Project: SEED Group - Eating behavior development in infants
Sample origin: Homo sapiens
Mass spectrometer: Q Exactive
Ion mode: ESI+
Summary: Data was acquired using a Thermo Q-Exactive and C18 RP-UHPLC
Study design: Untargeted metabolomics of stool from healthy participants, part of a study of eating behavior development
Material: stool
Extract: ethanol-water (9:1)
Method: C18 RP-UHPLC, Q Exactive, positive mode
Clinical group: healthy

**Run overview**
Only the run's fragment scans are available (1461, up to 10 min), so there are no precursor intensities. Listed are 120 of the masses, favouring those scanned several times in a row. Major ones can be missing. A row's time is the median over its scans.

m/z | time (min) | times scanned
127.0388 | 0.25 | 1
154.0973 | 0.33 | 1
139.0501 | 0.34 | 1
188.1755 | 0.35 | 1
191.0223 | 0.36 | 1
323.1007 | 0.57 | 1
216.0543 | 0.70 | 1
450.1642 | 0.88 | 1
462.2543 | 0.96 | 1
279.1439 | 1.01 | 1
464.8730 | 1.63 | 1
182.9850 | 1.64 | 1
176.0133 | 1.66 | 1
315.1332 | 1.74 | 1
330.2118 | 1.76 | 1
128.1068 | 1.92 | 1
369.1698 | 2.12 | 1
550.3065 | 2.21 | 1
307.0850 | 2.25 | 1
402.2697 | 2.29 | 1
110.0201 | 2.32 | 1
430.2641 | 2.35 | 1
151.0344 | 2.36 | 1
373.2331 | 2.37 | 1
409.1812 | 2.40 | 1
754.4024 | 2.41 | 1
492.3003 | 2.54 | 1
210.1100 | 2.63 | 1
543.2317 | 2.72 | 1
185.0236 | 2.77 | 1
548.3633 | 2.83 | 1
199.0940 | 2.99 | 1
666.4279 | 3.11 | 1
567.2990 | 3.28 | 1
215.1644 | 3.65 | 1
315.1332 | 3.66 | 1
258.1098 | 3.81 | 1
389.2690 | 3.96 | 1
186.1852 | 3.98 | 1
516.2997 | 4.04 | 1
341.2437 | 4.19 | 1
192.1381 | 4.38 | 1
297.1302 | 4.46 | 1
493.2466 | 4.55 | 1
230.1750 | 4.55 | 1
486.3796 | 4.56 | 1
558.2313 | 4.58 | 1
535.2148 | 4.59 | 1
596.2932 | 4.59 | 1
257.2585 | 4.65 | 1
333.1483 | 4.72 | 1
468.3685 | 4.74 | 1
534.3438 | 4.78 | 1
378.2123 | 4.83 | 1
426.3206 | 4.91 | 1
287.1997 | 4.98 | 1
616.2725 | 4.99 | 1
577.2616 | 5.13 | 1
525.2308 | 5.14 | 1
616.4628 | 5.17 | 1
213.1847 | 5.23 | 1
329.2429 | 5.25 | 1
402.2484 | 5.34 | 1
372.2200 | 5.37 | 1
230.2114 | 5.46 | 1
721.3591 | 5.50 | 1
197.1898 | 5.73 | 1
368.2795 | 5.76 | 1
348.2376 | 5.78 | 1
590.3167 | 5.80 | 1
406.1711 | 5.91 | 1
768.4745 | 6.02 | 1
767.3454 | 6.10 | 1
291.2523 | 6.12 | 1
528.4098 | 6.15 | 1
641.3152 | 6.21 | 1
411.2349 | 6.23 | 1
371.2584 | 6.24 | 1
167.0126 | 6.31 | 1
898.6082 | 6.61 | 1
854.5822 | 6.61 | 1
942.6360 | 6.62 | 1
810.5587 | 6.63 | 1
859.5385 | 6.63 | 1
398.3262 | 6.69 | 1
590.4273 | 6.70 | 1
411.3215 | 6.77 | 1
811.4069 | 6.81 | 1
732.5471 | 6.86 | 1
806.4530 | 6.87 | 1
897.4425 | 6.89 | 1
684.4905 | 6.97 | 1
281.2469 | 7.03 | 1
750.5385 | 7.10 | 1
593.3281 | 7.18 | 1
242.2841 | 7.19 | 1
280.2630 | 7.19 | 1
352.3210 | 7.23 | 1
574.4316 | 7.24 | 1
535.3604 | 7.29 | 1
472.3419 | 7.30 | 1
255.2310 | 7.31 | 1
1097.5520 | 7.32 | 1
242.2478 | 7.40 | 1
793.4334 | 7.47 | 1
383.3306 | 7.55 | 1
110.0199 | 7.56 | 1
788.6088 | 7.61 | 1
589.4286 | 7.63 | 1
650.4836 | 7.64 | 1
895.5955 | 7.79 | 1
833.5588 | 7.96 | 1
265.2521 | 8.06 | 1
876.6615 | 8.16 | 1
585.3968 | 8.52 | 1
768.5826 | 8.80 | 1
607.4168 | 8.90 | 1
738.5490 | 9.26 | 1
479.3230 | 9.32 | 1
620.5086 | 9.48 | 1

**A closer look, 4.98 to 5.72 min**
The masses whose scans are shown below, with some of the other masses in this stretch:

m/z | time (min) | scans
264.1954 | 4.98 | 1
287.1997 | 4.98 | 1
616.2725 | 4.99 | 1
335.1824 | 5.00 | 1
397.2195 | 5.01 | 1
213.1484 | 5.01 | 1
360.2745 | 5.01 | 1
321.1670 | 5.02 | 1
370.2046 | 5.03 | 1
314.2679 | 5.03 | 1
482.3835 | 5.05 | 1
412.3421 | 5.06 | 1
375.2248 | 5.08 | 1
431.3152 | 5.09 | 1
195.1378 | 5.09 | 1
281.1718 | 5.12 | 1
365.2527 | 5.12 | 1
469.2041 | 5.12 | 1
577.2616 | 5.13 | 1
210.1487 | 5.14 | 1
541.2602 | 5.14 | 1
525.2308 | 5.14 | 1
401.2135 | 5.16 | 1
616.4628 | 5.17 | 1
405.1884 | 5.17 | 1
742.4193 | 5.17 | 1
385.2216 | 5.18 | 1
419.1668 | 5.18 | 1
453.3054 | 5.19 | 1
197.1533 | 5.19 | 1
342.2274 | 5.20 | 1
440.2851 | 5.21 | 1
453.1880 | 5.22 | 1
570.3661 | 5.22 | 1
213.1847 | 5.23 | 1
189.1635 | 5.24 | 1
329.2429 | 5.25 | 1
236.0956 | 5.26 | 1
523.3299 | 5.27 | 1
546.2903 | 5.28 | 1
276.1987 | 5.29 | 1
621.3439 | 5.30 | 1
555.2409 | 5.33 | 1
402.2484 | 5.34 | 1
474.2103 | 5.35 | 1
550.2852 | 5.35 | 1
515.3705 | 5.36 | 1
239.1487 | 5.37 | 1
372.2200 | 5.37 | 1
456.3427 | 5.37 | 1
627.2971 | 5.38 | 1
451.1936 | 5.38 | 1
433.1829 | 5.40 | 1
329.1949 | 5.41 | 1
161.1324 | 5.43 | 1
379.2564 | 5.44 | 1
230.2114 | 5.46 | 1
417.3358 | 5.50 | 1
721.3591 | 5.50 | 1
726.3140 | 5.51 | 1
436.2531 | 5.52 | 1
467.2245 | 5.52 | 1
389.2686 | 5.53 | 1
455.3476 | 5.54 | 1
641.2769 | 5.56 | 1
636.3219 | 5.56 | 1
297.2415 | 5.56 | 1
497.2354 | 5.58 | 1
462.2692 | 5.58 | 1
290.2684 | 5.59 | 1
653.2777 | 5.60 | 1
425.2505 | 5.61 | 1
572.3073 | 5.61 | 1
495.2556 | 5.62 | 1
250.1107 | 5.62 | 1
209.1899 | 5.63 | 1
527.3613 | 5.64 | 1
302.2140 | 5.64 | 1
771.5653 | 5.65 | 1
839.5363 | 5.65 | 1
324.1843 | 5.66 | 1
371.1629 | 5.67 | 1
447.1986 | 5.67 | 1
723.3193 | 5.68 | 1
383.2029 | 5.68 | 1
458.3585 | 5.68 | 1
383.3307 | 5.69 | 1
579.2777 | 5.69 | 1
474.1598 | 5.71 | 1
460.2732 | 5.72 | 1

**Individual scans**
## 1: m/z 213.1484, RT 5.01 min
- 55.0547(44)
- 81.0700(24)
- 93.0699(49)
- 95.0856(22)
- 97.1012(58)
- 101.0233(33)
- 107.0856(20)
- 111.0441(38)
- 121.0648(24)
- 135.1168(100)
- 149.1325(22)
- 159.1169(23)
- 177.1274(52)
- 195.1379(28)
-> Composition C12H21O3+; not identified further. Confidence 1.00.

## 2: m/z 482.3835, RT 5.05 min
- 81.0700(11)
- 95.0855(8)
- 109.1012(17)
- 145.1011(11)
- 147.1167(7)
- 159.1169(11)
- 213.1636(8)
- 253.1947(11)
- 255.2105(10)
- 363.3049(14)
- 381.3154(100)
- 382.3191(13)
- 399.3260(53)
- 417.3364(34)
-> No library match. Tentative formulas, best first: C28H52NO5+ 0.78. If C28H52NO5+: assigned ions: 399.3260 C27H43O2+, 381.3154 C27H41O+.

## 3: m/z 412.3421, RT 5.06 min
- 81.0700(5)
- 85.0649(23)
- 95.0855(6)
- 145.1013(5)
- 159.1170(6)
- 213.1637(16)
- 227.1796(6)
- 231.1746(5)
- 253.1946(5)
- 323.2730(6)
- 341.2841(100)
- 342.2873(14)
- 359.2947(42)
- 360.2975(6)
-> Peaks explained: 359.2947 C24H39O2+, 341.2841 C24H37O+, 85.0649 C5H9O+. [M+NH4]+ of C24H42O4: 5beta-Cholane-3alpha,7alpha,12alpha,24-tetrol, CC(CCCO)C1CCC2C3C(O)CC4CC(O)CCC4(C)C3CC(O)C12C, or an isomer much like it. Confidence 0.90. Class: Steroids and steroid derivatives.
Structure candidates for C24H42O4 [M+NH4]+, most likely first: 5beta-Cholane-3alpha,7alpha,12alpha,24-tetrol, CC(CCCO)C1CCC2C3C(O)CC4CC(O)CCC4(C)C3CC(O)C12C, p=0.43; CCCC(C)C1CCC2C3C(O)CC4CC(O)C(O)CC4(C)C3CC(O)C12C, p=0.04; CCCC(C)C1CCC2C3C(O)CC4CC(O)CC(O)C4(C)C3CC(O)C12C, p=0.04; not listed, p=0.49

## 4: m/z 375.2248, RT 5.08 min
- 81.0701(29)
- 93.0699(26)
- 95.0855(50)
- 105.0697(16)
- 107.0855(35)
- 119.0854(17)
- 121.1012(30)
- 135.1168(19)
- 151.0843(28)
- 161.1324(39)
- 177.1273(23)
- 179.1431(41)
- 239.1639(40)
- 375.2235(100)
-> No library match. Formula: undetermined. Fragments with one fitting formula: 161.1324 C12H17+, 121.1012 C9H13+, 107.0855 C8H11+, 95.0855 C7H11+, 81.0701 C6H9+.

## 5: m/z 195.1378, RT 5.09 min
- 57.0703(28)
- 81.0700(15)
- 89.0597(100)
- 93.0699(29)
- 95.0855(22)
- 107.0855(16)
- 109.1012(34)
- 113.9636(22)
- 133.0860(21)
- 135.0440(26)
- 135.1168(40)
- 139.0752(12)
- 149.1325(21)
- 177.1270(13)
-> Assigned ions: 135.1168 C10H15+, 109.1012 C8H13+, 93.0699 C7H9+. Ion C12H19O2+, likely [M+H]+ of C12H18O2; structure open. Confidence 0.90.
Structure candidates for C12H18O2 [M+H]+, most likely first: C=C(C)C1CC=C(C)C(OC(C)=O)C1, p=0.19; not listed, p=0.81

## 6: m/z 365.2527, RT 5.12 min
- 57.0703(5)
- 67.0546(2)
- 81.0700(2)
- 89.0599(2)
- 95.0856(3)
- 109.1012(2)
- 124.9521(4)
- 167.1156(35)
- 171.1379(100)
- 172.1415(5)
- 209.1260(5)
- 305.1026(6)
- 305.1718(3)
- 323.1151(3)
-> Assigned ions: 171.1379 C10H19O2+, 57.0703 C4H9+. Ion C18H37O7+, likely [M+H]+ of C18H36O7; structure open. Confidence 0.94. Class: Fatty Acyls.
Structure candidates for C18H36O7 [M+H]+, most likely first: CCCCCCCC(=O)OCCOCCOCCOCCOCCO, p=0.18; CCCCC(CC)C(=O)OCCOCCOCCOCCOCCO, p=0.16; not listed, p=0.66

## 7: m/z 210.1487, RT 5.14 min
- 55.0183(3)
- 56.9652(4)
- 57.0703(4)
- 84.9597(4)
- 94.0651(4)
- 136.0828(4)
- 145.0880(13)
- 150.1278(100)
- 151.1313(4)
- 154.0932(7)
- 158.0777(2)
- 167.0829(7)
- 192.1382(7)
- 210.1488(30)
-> Fragments: 192.1382 C12H18NO+, 150.1278 C10H16N+. Composition C12H20NO2+; not identified further. Confidence 0.99.

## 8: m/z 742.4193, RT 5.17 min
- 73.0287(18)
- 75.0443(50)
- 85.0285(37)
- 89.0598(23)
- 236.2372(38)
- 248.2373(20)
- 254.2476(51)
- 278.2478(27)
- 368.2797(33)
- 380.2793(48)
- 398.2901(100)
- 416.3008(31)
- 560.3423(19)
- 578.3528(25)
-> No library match. Tentative formulas, best first: C34H64NO16+ 0.23. Fragments with one fitting formula: 89.0598 C4H9O2+, 85.0285 C4H5O2+, 75.0443 C3H7O2+, 73.0287 C3H5O2+. Possible markers: 89.0598 (polyethylene glycol unit).

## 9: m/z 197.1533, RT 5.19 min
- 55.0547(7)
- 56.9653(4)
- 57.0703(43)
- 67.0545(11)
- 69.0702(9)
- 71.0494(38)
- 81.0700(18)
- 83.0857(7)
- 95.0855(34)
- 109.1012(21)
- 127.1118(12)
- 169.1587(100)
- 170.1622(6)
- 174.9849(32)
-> Assigned product ions: 169.1587 C11H21O+, 95.0855 C7H11+, 71.0494 C4H7O+, 57.0703 C4H9+. [M+H-H2O]+ of C12H22O3; a weak lead is 5-oxododecanoic Acid, CCCCCCCC(=O)CCCC(=O)O or something close to it. Confidence 0.51.
Structure candidates for C12H22O3 [M+H-H2O]+, most likely first: 5-oxododecanoic Acid, CCCCCCCC(=O)CCCC(=O)O, p=0.43; 4-keto lauric acid, CCCCCCCCC(=O)CCC(=O)O, p=0.03; not listed, p=0.54

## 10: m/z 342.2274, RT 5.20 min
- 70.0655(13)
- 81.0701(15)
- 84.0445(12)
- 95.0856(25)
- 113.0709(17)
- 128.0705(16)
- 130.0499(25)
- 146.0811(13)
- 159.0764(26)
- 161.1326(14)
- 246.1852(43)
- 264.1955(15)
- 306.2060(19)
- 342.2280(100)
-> Peaks explained: 306.2060 C18H28NO3+, 246.1852 C16H24NO+, 130.0499 C5H8NO3+, 95.0856 C7H11+. Best ion formula, uncertain: C18H32NO5+. Confidence 0.79.
Structure candidates for C18H28O5 [M+NH4]+, most likely first: Hymeglusin, CC(=CC(=O)O)C=C(C)CC(C)CCCCC1OC(=O)C1CO, p=0.14; not listed, p=0.86

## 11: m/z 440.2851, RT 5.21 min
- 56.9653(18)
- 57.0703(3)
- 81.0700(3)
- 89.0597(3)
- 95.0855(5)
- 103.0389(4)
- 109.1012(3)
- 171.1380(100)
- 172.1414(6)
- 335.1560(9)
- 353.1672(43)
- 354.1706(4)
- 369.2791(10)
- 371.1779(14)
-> Assigned ions: 171.1380 C10H19O2+, 103.0389 C4H7O3+, 95.0855 C7H11+. Ion C20H42NO9+, likely [M+NH4]+ of C20H38O9; structure open. Confidence 0.98.
Structure candidates for C20H38O9 [M+NH4]+, most likely first: CCCCCCCC(=O)OCCOCCOCCOCCOCCOCC(=O)O, p=0.48; CCCCC(CC)C(=O)OCCOCCOCCOCCOCCOCC(=O)O, p=0.14; not listed, p=0.38

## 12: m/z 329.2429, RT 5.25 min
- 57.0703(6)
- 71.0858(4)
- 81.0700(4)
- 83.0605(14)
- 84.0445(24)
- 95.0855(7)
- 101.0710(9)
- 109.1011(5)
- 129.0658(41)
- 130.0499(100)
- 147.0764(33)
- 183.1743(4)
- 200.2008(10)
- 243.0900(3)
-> Fragments: 130.0499 C5H8NO3+, 129.0658 C5H9N2O2+. Level 2: C17H32N2O4 | [M+H]+ | CCCCCCCCCCCC(=O)NC(CCC(N)=O)C(=O)O Chain isomers are possible.

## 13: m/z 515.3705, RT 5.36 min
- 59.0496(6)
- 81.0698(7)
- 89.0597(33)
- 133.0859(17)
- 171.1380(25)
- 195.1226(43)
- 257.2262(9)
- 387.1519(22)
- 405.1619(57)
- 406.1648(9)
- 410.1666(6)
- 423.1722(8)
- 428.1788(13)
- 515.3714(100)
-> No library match. Formula: undetermined. Fragments with one fitting formula: 171.1380 C10H19O2+, 89.0597 C4H9O2+, 81.0698 C6H9+, 59.0496 C3H7O+. Possible markers: 89.0597 (polyethylene glycol unit).

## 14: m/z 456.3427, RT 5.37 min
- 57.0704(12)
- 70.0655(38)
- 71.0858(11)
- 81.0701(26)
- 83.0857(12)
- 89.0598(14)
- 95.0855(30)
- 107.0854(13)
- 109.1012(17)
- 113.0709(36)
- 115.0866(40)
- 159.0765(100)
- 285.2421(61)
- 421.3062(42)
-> Best ion formula, uncertain: C24H46N3O5+. The call may need more than this one scan. Confidence 0.52.

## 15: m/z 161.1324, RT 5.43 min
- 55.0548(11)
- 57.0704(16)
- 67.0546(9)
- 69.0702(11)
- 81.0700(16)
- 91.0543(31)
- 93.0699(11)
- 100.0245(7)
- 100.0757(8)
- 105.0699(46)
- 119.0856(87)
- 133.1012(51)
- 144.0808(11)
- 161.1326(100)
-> Fragment formulas: 119.0856 C9H11+, 105.0699 C8H9+, 91.0543 C7H7+. Composition C12H17+; not identified further. Possibly formed in the source. Confidence 0.99.

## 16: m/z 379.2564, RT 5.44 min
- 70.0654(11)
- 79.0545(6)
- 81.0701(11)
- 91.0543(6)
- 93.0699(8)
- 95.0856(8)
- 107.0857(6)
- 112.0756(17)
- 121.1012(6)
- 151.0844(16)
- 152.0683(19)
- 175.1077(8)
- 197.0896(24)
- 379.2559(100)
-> Assigned product ions: 197.0896 C7H14N2NaO3+, 152.0683 C6H11NNaO2+, 151.0844 C6H12N2NaO+, 112.0756 C6H10NO+, 81.0701 C6H9+, 70.0654 C4H8N+. Ion C19H36N2NaO4+, likely [M+Na]+ of C19H36N2O4; structure open. Confidence 0.91. Class: Carboxylic acids and derivatives.
Structure candidates for C19H36N2O4 [M+Na]+, most likely first: CCCCCCCCCCCC(=O)NC(CCCNC(C)=O)C(=O)O (in silico), p=0.13; 2-(dodecanoylamino)-5-(ethylamino)-5-oxopentanoic acid, CCCCCCCCCCCC(=O)NC(CCC(=O)NCC)C(=O)O, p=0.04; not listed, p=0.83

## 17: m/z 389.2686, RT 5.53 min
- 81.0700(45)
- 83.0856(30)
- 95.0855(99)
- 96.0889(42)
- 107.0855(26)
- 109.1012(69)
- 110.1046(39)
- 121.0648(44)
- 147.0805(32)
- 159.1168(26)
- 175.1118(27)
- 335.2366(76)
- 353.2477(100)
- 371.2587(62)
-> Fragments: 353.2477 C24H33O2+, 335.2366 C24H31O+, 109.1012 C8H13+, 95.0855 C7H11+. Ion C24H37O4+, likely [M+H]+ of C24H36O4; structure open. Confidence 0.90. Class: Steroids and steroid derivatives.
Structure candidates for C24H36O4 [M+H]+, most likely first: 3beta-Hydroxy-7-oxochol-5-en-24-oic Acid, CC(CCC(=O)O)C1CCC2C3C(=O)C=C4CC(O)CCC4(C)C3CCC12C, p=0.07; 3,6-Diketocholanic acid, CC(CCC(=O)O)C1CCC2C3CC(=O)C4CC(=O)CCC4(C)C3CCC12C, p=0.06; 3beta-Hydroxy-11-oxo-5beta-chol-8-en-24-oic Acid, CC(CCC(=O)O)C1CCC2C3=C(C(=O)CC21C)C1(C)CCC(O)CC1CC3, p=0.04; not listed, p=0.83

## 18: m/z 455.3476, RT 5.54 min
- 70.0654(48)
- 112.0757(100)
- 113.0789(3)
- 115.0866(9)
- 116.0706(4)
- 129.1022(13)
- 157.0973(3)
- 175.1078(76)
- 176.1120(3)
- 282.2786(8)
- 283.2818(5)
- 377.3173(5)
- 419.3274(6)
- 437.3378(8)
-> Assigned product ions: 175.1078 C7H15N2O3+, 112.0757 C6H10NO+. Ion C25H47N2O5+, likely [M+H]+ of C25H46N2O5; structure open. Confidence 0.94. Class: Carboxylic acids and derivatives.

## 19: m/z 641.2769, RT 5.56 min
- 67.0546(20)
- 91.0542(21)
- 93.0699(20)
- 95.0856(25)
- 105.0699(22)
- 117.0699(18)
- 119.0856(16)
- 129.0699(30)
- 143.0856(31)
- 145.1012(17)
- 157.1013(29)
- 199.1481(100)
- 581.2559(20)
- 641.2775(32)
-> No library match. Tentative formulas, best first: C26H45N2O16+ 0.33; C29H46NaO14+ 0.09; C24H50O17P+ 0.08. Losses from the precursor: C2H4O2 to 581.2559. Fragments with one fitting formula: 157.1013 C12H13+, 143.0856 C11H11+, 129.0699 C10H9+, 105.0699 C8H9+, 95.0856 C7H11+.

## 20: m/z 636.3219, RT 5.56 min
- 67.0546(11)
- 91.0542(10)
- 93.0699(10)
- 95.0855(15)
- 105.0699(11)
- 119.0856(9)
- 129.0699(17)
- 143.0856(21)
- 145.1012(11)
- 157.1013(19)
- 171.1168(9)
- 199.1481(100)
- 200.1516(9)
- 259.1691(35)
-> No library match. Tentative formulas, best first: C29H50NO14+ 0.69. The first would be C29H46O14 as [M+NH4]+. Fragments with one fitting formula: 157.1013 C12H13+, 143.0856 C11H11+, 129.0699 C10H9+, 95.0855 C7H11+, 67.0546 C5H7+.

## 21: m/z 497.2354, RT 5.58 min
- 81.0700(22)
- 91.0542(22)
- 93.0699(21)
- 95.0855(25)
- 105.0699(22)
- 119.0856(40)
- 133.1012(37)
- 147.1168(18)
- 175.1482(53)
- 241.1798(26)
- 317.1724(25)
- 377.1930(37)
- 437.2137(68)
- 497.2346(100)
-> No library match. Tentative formulas, best first: C23H38NaO10+ 0.11. Losses from the precursor: C2H4O2 to 437.2137, C6H12O6 to 317.1724. Fragments with one fitting formula: 119.0856 C9H11+, 105.0699 C8H9+, 95.0855 C7H11+, 91.0542 C7H7+, 81.0700 C6H9+. Possible markers: 91.0542 (benzyl or tropylium).

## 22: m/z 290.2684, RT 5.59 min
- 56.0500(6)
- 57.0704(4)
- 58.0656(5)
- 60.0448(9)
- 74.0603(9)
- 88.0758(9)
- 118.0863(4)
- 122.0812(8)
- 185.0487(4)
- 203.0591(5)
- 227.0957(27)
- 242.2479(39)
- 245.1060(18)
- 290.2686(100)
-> [M+H]+ of C16H35NO3; a weak lead is N,N-bis(2-hydroxyethyl)dodecan-1-amine oxide, CCCCCCCCCCCC[N+]([O-])(CCO)CCO or something close to it. This scan alone may not settle the call. Confidence 0.57.

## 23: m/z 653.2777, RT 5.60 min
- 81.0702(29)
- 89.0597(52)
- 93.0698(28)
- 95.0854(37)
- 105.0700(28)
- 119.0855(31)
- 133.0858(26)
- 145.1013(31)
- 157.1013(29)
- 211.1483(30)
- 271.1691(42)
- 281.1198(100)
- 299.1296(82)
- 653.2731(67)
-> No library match. Formula: undetermined. Fragments with one fitting formula: 145.1013 C11H13+, 119.0855 C9H11+, 95.0854 C7H11+, 89.0597 C4H9O2+, 81.0702 C6H9+. Possible markers: 89.0597 (polyethylene glycol unit).

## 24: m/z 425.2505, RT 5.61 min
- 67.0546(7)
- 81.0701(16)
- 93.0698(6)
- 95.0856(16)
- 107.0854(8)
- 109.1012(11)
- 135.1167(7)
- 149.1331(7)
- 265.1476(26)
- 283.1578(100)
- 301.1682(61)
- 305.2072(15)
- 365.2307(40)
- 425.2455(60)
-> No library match. Formula: undetermined. Losses from the precursor: C2H4O2 to 365.2307. Fragments with one fitting formula: 135.1167 C10H15+, 109.1012 C8H13+, 107.0854 C8H11+, 95.0856 C7H11+, 81.0701 C6H9+.

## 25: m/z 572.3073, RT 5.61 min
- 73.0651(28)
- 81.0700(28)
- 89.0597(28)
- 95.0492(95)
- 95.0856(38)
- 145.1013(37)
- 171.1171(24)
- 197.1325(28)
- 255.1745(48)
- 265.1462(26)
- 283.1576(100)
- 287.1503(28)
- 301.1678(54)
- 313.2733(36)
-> Best ion formula, uncertain: C28H46NO11+. Another ion of the same compound would help confirm this. Confidence 0.79.

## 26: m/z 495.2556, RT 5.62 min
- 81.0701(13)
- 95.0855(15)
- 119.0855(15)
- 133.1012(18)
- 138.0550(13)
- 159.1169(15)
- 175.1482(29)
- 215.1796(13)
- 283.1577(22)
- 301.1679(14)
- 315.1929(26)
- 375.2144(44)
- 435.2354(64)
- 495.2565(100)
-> Ion C24H40NaO9+, likely [M+Na]+ of C24H40O9; structure open. Confidence 0.77.

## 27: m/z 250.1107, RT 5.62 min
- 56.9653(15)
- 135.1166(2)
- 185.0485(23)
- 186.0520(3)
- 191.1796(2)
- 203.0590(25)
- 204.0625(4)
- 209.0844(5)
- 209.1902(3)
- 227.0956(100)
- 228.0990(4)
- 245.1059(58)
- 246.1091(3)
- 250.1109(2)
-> Reads as calcium adduct ion (CaC12H20NO2+). Confidence 0.66.

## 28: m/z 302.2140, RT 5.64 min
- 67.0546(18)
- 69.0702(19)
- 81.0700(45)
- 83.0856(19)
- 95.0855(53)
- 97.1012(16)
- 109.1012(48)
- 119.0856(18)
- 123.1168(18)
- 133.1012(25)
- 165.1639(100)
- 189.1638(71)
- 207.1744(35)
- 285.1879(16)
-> Fragment formulas: 189.1638 C14H21+, 165.1639 C12H21+, 95.0855 C7H11+. Best ion formula, uncertain: C16H32NO2S+. Confidence 0.81.

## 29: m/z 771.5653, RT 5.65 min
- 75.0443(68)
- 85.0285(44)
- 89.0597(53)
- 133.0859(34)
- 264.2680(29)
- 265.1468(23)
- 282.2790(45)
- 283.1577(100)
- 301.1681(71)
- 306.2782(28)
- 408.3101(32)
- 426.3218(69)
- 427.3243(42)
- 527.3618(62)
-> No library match. Formula: undetermined. Fragments with one fitting formula: 89.0597 C4H9O2+, 85.0285 C4H5O2+, 75.0443 C3H7O2+. Possible markers: 89.0597 (polyethylene glycol unit).

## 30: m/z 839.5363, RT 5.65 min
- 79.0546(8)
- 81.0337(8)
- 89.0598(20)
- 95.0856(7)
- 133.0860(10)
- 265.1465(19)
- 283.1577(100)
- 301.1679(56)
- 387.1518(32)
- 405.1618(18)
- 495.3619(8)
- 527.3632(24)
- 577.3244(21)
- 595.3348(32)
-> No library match. Formula: undetermined. Fragments with one fitting formula: 95.0856 C7H11+, 89.0598 C4H9O2+, 81.0337 C5H5O+, 79.0546 C6H7+. Possible markers: 89.0598 (polyethylene glycol unit).

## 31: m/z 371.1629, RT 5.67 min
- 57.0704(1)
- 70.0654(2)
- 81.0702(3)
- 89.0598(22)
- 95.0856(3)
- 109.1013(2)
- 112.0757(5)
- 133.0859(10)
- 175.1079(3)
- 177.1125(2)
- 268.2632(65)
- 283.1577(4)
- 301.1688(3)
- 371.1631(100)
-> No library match. Formula: undetermined. Fragments with one fitting formula: 112.0757 C6H10NO+, 89.0598 C4H9O2+. Possible markers: 89.0598 (polyethylene glycol unit).

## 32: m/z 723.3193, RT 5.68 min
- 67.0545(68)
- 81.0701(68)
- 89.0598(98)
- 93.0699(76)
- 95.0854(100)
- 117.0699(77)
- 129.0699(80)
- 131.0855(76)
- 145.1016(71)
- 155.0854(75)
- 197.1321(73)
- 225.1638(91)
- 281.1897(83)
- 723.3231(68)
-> Ion C34H52NaO15+, likely [M+Na]+ of C34H52O15; structure open. Another ion of the same compound would help confirm this. Confidence 0.87.

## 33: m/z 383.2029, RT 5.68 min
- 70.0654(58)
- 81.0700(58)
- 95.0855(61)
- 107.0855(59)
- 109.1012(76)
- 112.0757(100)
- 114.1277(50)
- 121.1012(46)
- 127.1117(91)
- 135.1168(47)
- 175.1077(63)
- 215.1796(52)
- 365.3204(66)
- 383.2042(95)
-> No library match. Formula: undetermined. Fragments with one fitting formula: 127.1117 C8H15O+, 112.0757 C6H10NO+, 109.1012 C8H13+, 107.0855 C8H11+, 95.0855 C7H11+.

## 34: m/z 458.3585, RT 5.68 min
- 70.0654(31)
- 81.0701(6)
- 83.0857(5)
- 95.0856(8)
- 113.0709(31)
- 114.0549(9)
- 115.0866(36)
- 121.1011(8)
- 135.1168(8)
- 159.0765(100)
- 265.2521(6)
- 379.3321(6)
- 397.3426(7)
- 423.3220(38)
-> Assigned product ions: 423.3220 C24H43N2O4+, 159.0765 C6H11N2O3+, 115.0866 C5H11N2O+, 114.0549 C5H8NO2+, 113.0709 C5H9N2O+, 70.0654 C4H8N+. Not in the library, but it fragments like 3-hydroxyhexadecanoyl citrulline (CCCCCCCCCCCCCC(O)CC(=O)NC(CCCNC(N)=O)C(=O)O) offset by +28.0313 = +C2H4. (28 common, 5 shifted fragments) That gives C24H47N3O5 ([M+H]+). Likely change: C2H4 more (chain two carbons longer, or two methyls).

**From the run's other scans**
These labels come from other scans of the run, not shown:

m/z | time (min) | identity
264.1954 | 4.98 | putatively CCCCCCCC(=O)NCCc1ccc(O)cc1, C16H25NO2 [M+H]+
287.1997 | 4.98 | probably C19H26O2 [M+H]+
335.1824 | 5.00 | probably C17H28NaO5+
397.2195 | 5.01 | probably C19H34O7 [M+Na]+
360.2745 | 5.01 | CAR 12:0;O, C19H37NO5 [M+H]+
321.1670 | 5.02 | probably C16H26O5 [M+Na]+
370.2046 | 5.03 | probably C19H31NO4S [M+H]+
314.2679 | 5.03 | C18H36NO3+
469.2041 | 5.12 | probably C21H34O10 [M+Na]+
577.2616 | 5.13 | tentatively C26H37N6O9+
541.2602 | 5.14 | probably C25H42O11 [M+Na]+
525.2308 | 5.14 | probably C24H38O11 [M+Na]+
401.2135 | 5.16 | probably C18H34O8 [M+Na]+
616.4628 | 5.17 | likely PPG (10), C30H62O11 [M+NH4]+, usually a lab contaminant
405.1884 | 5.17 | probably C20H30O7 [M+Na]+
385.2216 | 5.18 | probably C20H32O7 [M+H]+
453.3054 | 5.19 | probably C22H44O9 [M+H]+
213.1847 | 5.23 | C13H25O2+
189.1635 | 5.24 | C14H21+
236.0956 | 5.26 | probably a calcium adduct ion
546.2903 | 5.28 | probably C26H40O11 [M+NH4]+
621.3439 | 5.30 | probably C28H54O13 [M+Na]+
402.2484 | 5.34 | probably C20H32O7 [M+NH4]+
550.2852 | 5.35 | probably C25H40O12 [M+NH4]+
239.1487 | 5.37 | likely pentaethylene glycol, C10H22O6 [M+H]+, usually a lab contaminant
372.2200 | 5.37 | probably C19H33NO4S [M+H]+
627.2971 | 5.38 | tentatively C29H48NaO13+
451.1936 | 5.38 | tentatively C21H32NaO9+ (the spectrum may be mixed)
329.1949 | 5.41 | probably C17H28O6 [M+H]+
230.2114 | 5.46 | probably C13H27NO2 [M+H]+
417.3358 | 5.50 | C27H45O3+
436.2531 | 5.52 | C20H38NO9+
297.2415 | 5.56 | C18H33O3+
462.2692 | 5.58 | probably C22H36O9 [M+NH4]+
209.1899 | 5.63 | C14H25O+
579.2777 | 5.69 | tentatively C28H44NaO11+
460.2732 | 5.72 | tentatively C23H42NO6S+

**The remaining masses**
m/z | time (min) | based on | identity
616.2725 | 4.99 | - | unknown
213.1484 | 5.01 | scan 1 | C12H21O3+
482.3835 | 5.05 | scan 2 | unknown
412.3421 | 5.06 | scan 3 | 5beta-Cholane-3alpha,7alpha,12alpha,24-tetrol or an isomer, C24H42O4 [M+NH4]+
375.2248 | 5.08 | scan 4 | unknown
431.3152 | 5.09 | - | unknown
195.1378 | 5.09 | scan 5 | probably C12H18O2 [M+H]+
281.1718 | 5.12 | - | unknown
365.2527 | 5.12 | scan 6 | probably C18H36O7 [M+H]+
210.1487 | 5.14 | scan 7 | C12H20NO2+
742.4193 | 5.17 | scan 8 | unknown
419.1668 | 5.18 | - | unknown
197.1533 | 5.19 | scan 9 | tentatively 5-oxododecanoic Acid or an isomer, C12H22O3 [M+H-H2O]+
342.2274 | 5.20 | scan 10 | tentatively C18H32NO5+
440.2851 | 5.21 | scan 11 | probably C20H38O9 [M+NH4]+
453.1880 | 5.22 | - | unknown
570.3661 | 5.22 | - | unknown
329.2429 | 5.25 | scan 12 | putatively CCCCCCCCCCCC(=O)NC(CCC(N)=O)C(=O)O or an isomer, C17H32N2O4 [M+H]+
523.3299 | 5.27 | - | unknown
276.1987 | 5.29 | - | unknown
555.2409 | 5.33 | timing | probably [M+Na]+ of the molecule that gives 550.2852 (C25H40O12)
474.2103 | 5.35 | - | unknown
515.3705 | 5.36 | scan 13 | unknown
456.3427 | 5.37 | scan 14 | tentatively C24H46N3O5+
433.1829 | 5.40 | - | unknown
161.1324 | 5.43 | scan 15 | C12H17+
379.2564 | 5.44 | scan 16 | probably C19H36N2O4 [M+Na]+
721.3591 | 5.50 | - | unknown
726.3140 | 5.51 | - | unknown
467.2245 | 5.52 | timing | probably [M+Na]+ of the molecule that gives 462.2692 (C22H36O9)
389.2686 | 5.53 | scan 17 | probably C24H36O4 [M+H]+
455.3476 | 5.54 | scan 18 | probably C25H46N2O5 [M+H]+
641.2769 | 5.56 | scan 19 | unknown
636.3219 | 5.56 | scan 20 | unknown
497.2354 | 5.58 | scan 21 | unknown
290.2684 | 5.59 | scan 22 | tentatively N,N-bis(2-hydroxyethyl)dodecan-1-amine oxide or an isomer, C16H35NO3 [M+H]+, usually a lab contaminant
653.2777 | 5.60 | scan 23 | unknown
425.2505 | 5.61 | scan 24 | unknown
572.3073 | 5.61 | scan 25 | tentatively C28H46NO11+
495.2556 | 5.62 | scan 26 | probably C24H40O9 [M+Na]+
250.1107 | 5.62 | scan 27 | probably a calcium adduct ion
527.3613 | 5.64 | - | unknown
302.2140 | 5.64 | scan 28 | tentatively C16H32NO2S+
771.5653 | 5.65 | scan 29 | unknown
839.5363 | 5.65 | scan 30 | unknown
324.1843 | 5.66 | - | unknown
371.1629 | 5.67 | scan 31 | unknown
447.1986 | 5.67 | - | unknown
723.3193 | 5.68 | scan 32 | probably C34H52O15 [M+Na]+
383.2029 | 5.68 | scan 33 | unknown
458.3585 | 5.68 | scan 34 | probably C24H47N3O5 [M+H]+
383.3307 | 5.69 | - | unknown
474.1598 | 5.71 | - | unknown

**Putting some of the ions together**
- At 5.35 min, 2 masses probably come from one molecule, C25H40O12: 550.2852 [M+NH4]+ and 555.2409 [M+Na]+.
- At 5.58 min, 2 masses probably come from one molecule, C22H36O9: 462.2692 [M+NH4]+ and 467.2245 [M+Na]+.